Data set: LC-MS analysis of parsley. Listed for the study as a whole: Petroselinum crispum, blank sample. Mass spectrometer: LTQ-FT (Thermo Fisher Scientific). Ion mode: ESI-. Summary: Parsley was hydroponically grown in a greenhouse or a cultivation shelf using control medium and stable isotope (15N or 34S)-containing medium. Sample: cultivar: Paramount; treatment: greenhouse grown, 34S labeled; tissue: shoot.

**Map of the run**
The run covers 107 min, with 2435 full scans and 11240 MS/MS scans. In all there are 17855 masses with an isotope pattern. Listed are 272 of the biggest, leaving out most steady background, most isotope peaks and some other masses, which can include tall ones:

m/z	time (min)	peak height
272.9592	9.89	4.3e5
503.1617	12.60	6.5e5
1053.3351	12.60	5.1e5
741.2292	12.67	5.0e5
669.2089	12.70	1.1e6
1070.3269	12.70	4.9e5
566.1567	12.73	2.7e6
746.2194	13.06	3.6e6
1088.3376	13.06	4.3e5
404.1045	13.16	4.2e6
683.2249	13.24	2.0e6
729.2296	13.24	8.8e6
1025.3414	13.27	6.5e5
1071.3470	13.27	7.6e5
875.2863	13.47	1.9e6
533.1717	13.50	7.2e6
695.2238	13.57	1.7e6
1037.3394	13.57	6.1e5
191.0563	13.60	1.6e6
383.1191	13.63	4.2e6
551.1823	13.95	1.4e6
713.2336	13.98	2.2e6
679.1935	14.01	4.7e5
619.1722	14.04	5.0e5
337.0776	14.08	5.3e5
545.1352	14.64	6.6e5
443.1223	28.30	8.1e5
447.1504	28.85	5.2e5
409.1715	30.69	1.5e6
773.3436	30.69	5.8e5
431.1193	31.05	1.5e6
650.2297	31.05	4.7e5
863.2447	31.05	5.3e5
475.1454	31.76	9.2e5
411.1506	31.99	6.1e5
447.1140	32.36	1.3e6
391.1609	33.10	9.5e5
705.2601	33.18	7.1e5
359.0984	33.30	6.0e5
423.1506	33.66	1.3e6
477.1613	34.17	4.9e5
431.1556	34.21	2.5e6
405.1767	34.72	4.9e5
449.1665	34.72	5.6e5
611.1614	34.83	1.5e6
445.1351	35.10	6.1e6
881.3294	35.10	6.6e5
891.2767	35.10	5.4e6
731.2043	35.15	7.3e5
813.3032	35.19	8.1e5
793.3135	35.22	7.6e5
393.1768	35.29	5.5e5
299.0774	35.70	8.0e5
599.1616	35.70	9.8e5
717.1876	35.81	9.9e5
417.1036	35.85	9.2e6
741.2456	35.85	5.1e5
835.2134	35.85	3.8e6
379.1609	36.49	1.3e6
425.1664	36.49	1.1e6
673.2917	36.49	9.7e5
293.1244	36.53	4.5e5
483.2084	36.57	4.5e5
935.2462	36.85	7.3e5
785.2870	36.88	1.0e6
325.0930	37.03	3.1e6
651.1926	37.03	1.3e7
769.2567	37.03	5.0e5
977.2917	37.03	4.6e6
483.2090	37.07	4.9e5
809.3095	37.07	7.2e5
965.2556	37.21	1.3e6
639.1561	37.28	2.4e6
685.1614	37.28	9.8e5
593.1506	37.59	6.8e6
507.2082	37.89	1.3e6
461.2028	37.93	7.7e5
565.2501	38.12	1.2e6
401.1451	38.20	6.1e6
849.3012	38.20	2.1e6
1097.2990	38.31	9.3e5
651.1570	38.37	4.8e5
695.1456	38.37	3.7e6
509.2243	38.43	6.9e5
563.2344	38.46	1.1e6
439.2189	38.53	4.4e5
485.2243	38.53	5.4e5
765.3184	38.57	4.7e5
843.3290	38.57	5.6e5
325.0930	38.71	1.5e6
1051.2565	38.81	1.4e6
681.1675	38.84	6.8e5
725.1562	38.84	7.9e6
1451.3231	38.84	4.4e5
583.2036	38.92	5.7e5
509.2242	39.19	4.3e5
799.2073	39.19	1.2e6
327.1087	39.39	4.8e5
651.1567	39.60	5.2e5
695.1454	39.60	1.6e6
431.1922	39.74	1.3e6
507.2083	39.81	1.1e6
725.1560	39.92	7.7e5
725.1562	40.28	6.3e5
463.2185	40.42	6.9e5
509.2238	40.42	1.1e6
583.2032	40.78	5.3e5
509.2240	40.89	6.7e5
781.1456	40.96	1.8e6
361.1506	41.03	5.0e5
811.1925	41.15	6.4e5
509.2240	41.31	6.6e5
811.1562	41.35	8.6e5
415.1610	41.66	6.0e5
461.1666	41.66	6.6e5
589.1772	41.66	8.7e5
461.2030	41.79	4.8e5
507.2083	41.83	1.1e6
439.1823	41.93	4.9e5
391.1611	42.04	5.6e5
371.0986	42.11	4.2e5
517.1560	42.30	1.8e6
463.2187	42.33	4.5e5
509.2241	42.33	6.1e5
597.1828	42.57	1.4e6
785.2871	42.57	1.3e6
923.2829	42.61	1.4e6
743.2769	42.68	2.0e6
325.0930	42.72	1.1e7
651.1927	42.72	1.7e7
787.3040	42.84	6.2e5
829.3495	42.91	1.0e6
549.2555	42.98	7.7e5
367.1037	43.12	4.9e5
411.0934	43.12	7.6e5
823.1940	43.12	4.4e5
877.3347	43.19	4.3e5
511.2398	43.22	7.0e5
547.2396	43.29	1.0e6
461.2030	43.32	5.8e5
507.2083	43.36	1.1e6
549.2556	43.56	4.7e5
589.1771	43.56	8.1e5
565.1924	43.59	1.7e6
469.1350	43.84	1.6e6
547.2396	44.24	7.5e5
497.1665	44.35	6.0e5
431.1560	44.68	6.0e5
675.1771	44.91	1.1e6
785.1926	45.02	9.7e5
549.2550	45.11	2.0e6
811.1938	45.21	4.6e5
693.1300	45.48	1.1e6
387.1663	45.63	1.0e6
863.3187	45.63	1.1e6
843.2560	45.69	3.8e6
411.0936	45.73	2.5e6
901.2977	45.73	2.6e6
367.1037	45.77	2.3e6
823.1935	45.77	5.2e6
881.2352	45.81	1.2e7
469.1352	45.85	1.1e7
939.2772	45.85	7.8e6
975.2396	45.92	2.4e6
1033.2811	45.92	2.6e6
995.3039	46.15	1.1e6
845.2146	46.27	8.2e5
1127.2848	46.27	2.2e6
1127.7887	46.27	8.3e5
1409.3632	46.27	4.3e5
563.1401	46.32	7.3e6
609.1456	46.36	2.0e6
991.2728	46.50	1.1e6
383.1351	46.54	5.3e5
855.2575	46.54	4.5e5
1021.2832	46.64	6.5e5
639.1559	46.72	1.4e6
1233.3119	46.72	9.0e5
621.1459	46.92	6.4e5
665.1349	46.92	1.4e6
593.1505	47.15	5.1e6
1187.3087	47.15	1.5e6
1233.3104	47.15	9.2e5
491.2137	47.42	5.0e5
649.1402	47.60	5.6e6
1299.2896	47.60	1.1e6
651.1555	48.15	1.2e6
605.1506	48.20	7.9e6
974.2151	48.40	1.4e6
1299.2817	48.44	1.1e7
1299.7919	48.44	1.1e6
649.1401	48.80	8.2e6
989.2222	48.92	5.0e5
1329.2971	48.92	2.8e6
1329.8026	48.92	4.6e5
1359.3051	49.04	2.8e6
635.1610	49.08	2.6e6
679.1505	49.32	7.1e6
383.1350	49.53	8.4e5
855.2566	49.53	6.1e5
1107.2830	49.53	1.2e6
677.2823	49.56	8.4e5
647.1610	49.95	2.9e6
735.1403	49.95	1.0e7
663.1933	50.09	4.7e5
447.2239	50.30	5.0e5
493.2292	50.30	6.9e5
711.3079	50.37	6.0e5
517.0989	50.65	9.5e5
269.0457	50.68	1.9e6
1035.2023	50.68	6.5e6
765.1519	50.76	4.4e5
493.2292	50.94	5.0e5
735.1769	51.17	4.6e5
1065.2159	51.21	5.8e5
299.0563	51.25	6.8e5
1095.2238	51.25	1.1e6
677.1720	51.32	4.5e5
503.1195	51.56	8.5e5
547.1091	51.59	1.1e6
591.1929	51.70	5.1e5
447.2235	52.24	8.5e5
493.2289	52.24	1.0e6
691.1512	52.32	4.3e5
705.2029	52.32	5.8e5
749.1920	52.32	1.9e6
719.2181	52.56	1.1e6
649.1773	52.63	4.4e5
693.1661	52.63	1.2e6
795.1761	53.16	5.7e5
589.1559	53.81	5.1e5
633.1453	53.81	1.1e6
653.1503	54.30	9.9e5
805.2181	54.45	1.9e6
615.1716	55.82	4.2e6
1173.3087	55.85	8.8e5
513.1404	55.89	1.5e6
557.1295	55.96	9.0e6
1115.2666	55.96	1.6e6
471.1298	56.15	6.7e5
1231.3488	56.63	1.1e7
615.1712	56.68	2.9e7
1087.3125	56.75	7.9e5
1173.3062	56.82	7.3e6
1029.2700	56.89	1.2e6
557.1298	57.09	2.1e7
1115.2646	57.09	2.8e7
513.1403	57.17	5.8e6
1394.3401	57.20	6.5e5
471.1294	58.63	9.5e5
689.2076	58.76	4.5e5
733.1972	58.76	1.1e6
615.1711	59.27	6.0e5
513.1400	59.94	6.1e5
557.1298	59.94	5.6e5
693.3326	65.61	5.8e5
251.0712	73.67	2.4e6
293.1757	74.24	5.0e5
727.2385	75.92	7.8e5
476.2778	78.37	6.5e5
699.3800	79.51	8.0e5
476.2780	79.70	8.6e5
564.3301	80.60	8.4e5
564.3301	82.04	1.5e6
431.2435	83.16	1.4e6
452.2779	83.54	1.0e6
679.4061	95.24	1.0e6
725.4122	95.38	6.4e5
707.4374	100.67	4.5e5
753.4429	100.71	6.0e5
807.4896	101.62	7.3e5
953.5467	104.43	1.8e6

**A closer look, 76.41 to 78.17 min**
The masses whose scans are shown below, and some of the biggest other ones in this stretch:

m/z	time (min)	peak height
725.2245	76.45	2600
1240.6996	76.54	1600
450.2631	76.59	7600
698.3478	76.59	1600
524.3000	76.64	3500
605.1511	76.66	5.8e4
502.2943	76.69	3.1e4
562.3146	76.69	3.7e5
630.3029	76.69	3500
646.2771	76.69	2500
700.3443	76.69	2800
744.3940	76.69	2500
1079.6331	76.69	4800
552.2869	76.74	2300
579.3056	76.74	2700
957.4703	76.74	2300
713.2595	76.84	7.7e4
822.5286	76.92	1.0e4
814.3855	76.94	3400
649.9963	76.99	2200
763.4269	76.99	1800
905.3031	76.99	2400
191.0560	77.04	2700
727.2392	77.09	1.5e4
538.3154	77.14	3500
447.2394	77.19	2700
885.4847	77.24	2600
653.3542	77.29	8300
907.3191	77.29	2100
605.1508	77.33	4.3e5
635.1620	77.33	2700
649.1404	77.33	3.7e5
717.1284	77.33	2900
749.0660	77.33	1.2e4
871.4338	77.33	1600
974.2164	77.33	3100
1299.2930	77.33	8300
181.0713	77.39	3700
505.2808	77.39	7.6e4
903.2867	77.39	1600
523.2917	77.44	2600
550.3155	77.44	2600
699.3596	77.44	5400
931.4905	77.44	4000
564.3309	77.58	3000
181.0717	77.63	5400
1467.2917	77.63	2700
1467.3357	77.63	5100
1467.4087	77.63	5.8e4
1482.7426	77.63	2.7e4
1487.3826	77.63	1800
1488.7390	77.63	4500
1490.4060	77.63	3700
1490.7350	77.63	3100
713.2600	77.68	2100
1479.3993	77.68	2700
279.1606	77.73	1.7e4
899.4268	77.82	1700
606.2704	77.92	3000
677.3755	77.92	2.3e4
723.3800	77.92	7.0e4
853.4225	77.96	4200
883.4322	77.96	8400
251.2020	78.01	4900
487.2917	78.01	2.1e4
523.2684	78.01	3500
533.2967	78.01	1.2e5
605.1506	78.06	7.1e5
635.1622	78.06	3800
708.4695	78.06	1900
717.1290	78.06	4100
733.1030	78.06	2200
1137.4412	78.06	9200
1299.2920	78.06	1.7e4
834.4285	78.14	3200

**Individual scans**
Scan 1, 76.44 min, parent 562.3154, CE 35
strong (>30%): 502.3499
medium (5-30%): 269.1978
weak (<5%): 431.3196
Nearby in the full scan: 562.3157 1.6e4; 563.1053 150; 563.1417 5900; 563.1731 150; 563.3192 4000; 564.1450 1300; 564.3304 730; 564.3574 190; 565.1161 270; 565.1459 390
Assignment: Ion formula probably C27H49NO9P-. This scan alone may not settle the call. Much of the strong signal is not assigned to this ion.

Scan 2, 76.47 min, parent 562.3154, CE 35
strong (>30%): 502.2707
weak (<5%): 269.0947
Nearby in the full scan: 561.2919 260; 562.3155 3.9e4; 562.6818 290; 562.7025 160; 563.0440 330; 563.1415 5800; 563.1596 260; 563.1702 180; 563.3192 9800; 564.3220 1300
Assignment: Ion formula probably C27H49NO9P-. This scan alone may not settle the call.
Fragment ions: 502.2707 C25H43O8P-•

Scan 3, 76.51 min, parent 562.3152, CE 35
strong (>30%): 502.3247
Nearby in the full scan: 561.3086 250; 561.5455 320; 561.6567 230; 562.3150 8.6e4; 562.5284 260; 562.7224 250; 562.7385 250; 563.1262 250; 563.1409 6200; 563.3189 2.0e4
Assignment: Ion formula probably C27H49NO9P-. This scan alone may not settle the call. Much of the strong signal is not assigned to this ion.

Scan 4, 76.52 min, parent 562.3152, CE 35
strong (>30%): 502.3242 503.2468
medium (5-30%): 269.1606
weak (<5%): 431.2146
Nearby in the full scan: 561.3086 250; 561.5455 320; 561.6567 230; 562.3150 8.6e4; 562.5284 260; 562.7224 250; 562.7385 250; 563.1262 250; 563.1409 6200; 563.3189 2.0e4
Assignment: Ion formula probably C27H49NO9P-. This scan alone may not settle the call. Much of the strong signal is not assigned to this ion.

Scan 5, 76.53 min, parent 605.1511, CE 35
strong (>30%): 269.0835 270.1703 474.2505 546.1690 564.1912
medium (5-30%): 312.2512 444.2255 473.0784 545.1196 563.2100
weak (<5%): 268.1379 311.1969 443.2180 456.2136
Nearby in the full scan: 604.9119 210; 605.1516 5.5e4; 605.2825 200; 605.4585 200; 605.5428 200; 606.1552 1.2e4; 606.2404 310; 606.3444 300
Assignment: Ion formula probably C28H29O15-. This scan alone may not settle the call. Much of the strong signal is not assigned to this ion.

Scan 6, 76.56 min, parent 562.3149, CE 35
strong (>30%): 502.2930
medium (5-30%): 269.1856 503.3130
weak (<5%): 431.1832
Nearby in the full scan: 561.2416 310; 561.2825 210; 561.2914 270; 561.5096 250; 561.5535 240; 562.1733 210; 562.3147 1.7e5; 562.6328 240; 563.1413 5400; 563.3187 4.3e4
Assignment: Ion formula probably C27H49NO9P-.
Fragment ions: 502.2930 C25H45NO7P- (C2H4O2 lost) | 503.3130 C26H48O7P- (CHNO2 lost)

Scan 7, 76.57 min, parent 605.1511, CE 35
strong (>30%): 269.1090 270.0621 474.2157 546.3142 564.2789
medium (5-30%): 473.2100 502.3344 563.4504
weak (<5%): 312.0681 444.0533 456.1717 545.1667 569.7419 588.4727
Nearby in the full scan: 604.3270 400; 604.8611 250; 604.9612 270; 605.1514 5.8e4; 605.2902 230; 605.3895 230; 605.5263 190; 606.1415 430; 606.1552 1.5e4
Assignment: Ion formula probably C28H29O15-. This scan alone may not settle the call. Much of the strong signal is not assigned to this ion.

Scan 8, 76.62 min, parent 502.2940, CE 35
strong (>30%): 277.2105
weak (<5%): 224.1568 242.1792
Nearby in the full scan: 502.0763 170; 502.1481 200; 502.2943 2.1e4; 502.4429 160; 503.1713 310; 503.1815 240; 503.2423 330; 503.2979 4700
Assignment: Ion formula probably C25H45NO7P-. This ion alone may not settle the call.

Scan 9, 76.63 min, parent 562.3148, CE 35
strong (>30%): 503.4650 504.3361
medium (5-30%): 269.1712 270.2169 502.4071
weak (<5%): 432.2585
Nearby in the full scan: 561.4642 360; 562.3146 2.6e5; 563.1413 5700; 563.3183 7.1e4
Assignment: Ion formula probably C27H49NO9P-. This scan alone may not settle the call. Much of the strong signal is not assigned to this ion.

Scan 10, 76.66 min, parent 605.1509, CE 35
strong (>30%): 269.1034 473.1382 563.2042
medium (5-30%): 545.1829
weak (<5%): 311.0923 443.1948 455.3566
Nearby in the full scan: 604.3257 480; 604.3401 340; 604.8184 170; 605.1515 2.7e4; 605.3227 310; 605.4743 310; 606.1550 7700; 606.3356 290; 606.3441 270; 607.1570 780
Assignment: Ion formula probably C28H29O15-. This scan alone may not settle the call. Much of the strong signal is not assigned to this ion.

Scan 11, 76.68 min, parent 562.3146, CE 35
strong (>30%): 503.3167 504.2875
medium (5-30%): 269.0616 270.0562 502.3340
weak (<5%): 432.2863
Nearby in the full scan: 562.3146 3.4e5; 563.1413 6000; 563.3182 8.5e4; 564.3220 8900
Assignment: Ion formula probably C27H49NO9P-. This scan alone may not settle the call.
Fragment ions: 503.3167 C26H48O7P- (CHNO2 lost) | 504.2875 C25H45O8P-•

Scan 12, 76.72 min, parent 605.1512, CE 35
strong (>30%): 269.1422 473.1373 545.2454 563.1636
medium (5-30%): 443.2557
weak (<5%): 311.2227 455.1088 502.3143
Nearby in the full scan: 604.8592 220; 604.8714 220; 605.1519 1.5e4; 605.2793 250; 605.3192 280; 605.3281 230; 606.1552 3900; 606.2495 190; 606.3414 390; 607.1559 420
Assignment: Ion formula probably C28H29O15-. This scan alone may not settle the call. Much of the strong signal is not assigned to this ion.

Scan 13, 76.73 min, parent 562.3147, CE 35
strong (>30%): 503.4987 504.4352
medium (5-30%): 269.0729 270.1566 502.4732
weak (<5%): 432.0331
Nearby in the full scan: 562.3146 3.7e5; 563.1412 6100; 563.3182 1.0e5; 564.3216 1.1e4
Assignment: Ion formula probably C27H49NO9P-. Much of the strong signal is not assigned to this ion.

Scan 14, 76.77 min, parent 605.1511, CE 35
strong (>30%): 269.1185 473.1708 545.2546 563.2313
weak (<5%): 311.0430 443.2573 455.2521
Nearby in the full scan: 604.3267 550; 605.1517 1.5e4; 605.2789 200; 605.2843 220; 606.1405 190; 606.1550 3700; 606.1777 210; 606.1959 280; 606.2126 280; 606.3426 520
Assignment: Ion formula probably C28H29O15-. This scan alone may not settle the call. Much of the strong signal is not assigned to this ion.

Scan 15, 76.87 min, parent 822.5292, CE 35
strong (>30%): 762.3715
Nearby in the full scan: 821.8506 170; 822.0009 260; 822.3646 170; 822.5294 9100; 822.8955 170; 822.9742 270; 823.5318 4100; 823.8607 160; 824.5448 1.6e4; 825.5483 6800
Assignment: Ion formula probably C45H77NO10P-. Much of the strong signal is not assigned to this ion.

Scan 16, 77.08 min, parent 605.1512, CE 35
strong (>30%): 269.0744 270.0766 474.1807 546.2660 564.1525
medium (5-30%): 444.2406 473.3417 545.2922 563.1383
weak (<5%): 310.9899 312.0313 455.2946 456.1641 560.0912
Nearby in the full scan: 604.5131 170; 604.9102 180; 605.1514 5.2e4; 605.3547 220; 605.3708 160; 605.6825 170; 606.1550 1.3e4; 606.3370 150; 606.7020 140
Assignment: Ion formula probably C28H29O15-. This scan alone may not settle the call.

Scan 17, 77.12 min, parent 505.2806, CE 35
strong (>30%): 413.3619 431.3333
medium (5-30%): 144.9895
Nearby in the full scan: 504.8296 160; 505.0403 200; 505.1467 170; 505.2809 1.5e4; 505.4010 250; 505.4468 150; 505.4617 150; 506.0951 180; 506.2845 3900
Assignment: Ion formula probably C28H41O8-. This scan alone may not settle the call. Much of the strong signal is not assigned to this ion.

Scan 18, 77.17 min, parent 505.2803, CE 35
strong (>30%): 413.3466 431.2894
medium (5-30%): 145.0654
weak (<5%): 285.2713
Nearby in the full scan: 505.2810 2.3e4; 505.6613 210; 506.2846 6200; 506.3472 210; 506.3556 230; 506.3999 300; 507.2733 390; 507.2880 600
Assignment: Ion formula probably C28H41O8-. This scan alone may not settle the call. Much of the strong signal is not assigned to this ion.

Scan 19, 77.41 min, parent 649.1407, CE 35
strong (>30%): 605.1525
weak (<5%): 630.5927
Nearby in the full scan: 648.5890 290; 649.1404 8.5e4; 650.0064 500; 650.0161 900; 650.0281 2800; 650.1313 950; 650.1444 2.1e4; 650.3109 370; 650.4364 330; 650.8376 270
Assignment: Ion formula probably C29H29O17-.
Possible structures for C29H30O17 [M-H]- (probability): Malonylapiin, O=C(O)CC(=O)OCC1OC(Oc2cc(O)c3c(=O)cc(-c4ccc(O)cc4)oc3c2)C(OC2OCC(O)(CO)C2O)C(O)C1O 0.14 | not listed 0.86
Fragment ions: 605.1525 C28H29O15- (CO2 lost)

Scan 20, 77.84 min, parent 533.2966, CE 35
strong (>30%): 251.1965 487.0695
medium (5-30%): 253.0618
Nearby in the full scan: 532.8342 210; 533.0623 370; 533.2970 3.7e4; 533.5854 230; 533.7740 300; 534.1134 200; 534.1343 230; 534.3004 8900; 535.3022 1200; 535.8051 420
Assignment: Ion formula probably C26H45O11-. Much of the strong signal is not assigned to this ion.

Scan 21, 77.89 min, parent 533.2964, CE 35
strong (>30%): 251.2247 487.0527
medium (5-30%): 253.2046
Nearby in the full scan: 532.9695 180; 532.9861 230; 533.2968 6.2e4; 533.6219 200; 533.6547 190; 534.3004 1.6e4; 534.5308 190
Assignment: Ion formula probably C26H45O11-. This ion alone may not settle the call. Much of the strong signal is not assigned to this ion.

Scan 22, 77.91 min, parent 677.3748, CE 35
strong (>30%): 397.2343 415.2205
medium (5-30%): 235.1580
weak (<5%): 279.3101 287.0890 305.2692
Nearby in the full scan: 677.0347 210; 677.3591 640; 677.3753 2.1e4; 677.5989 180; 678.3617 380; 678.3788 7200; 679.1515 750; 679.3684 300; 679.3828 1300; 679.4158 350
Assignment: Unassigned.

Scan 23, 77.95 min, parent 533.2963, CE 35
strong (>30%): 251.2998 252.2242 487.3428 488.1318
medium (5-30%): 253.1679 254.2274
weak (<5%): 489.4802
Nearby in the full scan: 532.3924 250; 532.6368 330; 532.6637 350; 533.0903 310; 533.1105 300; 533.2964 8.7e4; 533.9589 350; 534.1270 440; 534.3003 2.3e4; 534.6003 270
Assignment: Ion formula probably C26H45O11-. This ion alone may not settle the call. Much of the strong signal is not assigned to this ion.

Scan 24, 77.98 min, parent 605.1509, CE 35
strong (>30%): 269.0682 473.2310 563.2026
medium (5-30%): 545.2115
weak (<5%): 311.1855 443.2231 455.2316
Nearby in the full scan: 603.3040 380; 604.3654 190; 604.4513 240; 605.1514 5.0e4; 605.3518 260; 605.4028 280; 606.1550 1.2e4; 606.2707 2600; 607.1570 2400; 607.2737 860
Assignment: Ion formula probably C28H29O15-. Much of the strong signal is not assigned to this ion.

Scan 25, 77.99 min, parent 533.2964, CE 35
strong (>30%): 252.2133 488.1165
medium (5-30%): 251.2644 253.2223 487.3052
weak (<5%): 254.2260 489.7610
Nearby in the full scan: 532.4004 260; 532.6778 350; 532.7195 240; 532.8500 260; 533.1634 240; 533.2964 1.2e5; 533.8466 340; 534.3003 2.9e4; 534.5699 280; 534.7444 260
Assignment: Ion formula probably C26H45O11-. This ion alone may not settle the call. Much of the strong signal is not assigned to this ion.

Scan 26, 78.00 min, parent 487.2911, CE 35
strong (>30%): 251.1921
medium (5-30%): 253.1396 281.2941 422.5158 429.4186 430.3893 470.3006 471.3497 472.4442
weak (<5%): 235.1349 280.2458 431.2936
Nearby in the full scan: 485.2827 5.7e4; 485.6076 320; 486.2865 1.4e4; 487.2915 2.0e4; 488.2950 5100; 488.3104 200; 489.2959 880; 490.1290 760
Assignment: Elutes with scan 20, and the two masses fit one molecule, C25H44O9, as [M+HCOO]- there and [M-H]- here. That would make the ion C25H43O9-.

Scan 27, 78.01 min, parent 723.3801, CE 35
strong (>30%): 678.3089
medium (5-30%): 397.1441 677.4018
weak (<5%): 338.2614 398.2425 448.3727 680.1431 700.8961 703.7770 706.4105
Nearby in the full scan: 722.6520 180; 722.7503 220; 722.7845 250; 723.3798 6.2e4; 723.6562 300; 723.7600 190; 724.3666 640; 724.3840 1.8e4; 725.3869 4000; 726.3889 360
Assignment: Ranked ion formulas (unconfirmed): C48H52FN2OS- 0.09.

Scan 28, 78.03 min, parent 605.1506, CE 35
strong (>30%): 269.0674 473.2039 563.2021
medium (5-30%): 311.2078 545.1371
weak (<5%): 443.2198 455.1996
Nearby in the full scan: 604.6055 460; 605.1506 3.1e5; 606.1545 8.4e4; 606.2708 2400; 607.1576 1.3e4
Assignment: Ion formula probably C28H29O15-. This scan alone may not settle the call. Much of the strong signal is not assigned to this ion.

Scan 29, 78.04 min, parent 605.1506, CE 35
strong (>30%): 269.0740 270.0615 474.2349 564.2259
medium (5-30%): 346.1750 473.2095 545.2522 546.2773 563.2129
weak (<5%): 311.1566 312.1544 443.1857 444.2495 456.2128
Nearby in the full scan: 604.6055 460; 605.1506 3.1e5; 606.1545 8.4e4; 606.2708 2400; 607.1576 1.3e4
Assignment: Ion formula probably C28H29O15-. This scan alone may not settle the call. Much of the strong signal is not assigned to this ion.

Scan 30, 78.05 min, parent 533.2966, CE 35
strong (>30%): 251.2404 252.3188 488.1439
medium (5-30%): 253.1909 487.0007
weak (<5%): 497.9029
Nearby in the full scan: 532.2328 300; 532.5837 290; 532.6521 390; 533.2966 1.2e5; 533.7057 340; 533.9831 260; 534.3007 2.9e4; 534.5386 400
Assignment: Ion formula probably C26H45O11-. This ion alone may not settle the call. Much of the strong signal is not assigned to this ion.

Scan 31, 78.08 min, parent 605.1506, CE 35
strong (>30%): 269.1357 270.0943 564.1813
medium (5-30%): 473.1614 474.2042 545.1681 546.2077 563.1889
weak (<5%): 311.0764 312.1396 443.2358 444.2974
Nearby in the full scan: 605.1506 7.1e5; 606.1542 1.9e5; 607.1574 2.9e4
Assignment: Ion formula probably C28H29O15-. This scan alone may not settle the call.

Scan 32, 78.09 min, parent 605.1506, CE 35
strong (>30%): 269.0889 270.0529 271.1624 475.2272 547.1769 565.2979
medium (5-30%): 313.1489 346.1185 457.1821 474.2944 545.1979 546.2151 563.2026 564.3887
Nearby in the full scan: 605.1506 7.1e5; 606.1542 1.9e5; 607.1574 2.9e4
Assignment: Ion formula probably C28H29O15-. Much of the strong signal is not assigned to this ion.

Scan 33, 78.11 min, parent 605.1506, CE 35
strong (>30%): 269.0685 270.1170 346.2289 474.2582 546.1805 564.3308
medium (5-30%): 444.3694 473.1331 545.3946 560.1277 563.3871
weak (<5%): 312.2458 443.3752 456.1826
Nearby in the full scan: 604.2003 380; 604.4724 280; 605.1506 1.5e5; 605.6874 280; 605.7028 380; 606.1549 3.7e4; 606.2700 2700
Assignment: Ion formula probably C28H29O15-. This scan alone may not settle the call. Much of the strong signal is not assigned to this ion.

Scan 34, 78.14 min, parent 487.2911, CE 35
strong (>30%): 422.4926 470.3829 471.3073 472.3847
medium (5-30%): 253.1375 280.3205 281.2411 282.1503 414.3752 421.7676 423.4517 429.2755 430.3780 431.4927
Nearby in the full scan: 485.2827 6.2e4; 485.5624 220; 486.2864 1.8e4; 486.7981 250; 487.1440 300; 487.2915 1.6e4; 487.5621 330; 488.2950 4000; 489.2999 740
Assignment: This mass peaks at the same time as that of scan 20, and together they fit one molecule, C25H44O9, as [M+HCOO]- there and [M-H]- here. That would make the ion C25H43O9-.

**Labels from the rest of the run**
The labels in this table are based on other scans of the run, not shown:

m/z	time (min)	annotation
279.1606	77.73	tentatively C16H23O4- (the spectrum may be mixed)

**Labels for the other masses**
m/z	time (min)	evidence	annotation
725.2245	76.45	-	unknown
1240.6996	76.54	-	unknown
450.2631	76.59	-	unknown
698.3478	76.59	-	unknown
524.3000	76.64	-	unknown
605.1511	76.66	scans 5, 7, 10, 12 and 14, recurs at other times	tentatively C28H29O15- (the spectrum may be mixed) (perhaps background, or a peak's tail)
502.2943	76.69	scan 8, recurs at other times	tentatively C25H45NO7P- (perhaps background, or a peak's tail)
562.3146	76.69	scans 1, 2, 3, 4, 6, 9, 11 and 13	tentatively C27H49NO9P- (the spectrum may be mixed), which with 552.2869, 579.3056 and 630.3029 fits [M+HCOO]- of C26H48NO7P
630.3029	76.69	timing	probably [M+HCOO+HCOONa]- of the molecule that gives 562.3146 (tentatively C26H48NO7P)
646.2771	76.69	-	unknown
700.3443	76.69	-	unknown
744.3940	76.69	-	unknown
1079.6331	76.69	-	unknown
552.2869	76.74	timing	probably [M+Cl]- of the molecule that gives 562.3146 (tentatively C26H48NO7P)
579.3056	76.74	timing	probably [M+NO3]- of the molecule that gives 562.3146 (tentatively C26H48NO7P)
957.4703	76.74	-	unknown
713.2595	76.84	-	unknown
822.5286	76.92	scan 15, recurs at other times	tentatively C45H77NO10P- (the spectrum may be mixed) (perhaps background, or a peak's tail)
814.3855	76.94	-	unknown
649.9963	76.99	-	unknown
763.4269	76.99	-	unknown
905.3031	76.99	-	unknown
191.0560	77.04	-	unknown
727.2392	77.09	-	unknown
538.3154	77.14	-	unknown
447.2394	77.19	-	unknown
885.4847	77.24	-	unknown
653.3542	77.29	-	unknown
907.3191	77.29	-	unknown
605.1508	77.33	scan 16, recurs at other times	tentatively C28H29O15- (perhaps background, or a peak's tail)
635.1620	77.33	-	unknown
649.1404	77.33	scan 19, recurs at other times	tentatively C29H29O17- (perhaps background, or a peak's tail)
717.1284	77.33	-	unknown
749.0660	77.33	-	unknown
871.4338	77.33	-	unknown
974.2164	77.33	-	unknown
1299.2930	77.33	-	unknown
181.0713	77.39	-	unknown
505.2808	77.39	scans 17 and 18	tentatively C28H41O8- (the spectrum may be mixed)
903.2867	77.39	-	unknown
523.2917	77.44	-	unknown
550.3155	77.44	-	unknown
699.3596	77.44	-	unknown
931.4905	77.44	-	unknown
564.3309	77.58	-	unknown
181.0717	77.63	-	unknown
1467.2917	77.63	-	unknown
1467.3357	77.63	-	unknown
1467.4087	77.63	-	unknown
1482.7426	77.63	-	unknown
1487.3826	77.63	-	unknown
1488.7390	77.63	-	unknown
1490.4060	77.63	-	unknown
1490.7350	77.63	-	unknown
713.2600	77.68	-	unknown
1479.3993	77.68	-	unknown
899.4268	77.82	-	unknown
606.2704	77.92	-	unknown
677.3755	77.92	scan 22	unknown
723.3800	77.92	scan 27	unknown
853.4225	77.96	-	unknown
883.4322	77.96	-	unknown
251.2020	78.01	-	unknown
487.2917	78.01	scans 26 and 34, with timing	probably [M-H]- of the molecule that gives 533.2967 (tentatively C25H44O9)
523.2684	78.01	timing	probably [M+Cl]- of the molecule that gives 533.2967 (tentatively C25H44O9)
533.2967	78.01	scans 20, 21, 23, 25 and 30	tentatively C26H45O11- (the spectrum may be mixed), which with 487.2917 and 523.2684 fits [M+HCOO]- of C25H44O9
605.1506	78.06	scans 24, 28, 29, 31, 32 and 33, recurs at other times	tentatively C28H29O15- (the spectrum may be mixed) (perhaps background, or a peak's tail)
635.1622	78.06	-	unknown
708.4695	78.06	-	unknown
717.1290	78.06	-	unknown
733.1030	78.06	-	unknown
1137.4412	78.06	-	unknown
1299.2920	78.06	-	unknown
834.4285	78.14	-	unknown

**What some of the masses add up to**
- At 76.69 min, 4 masses probably come from one molecule, C26H48NO7P: 562.3146 [M+HCOO]-, 552.2869 [M+Cl]-, 579.3056 [M+NO3]- and 630.3029 [M+HCOO+HCOONa]-.
- At 78.01 min, 3 masses probably come from one molecule, C25H44O9: 533.2967 [M+HCOO]-, 487.2917 [M-H]- and 523.2684 [M+Cl]-.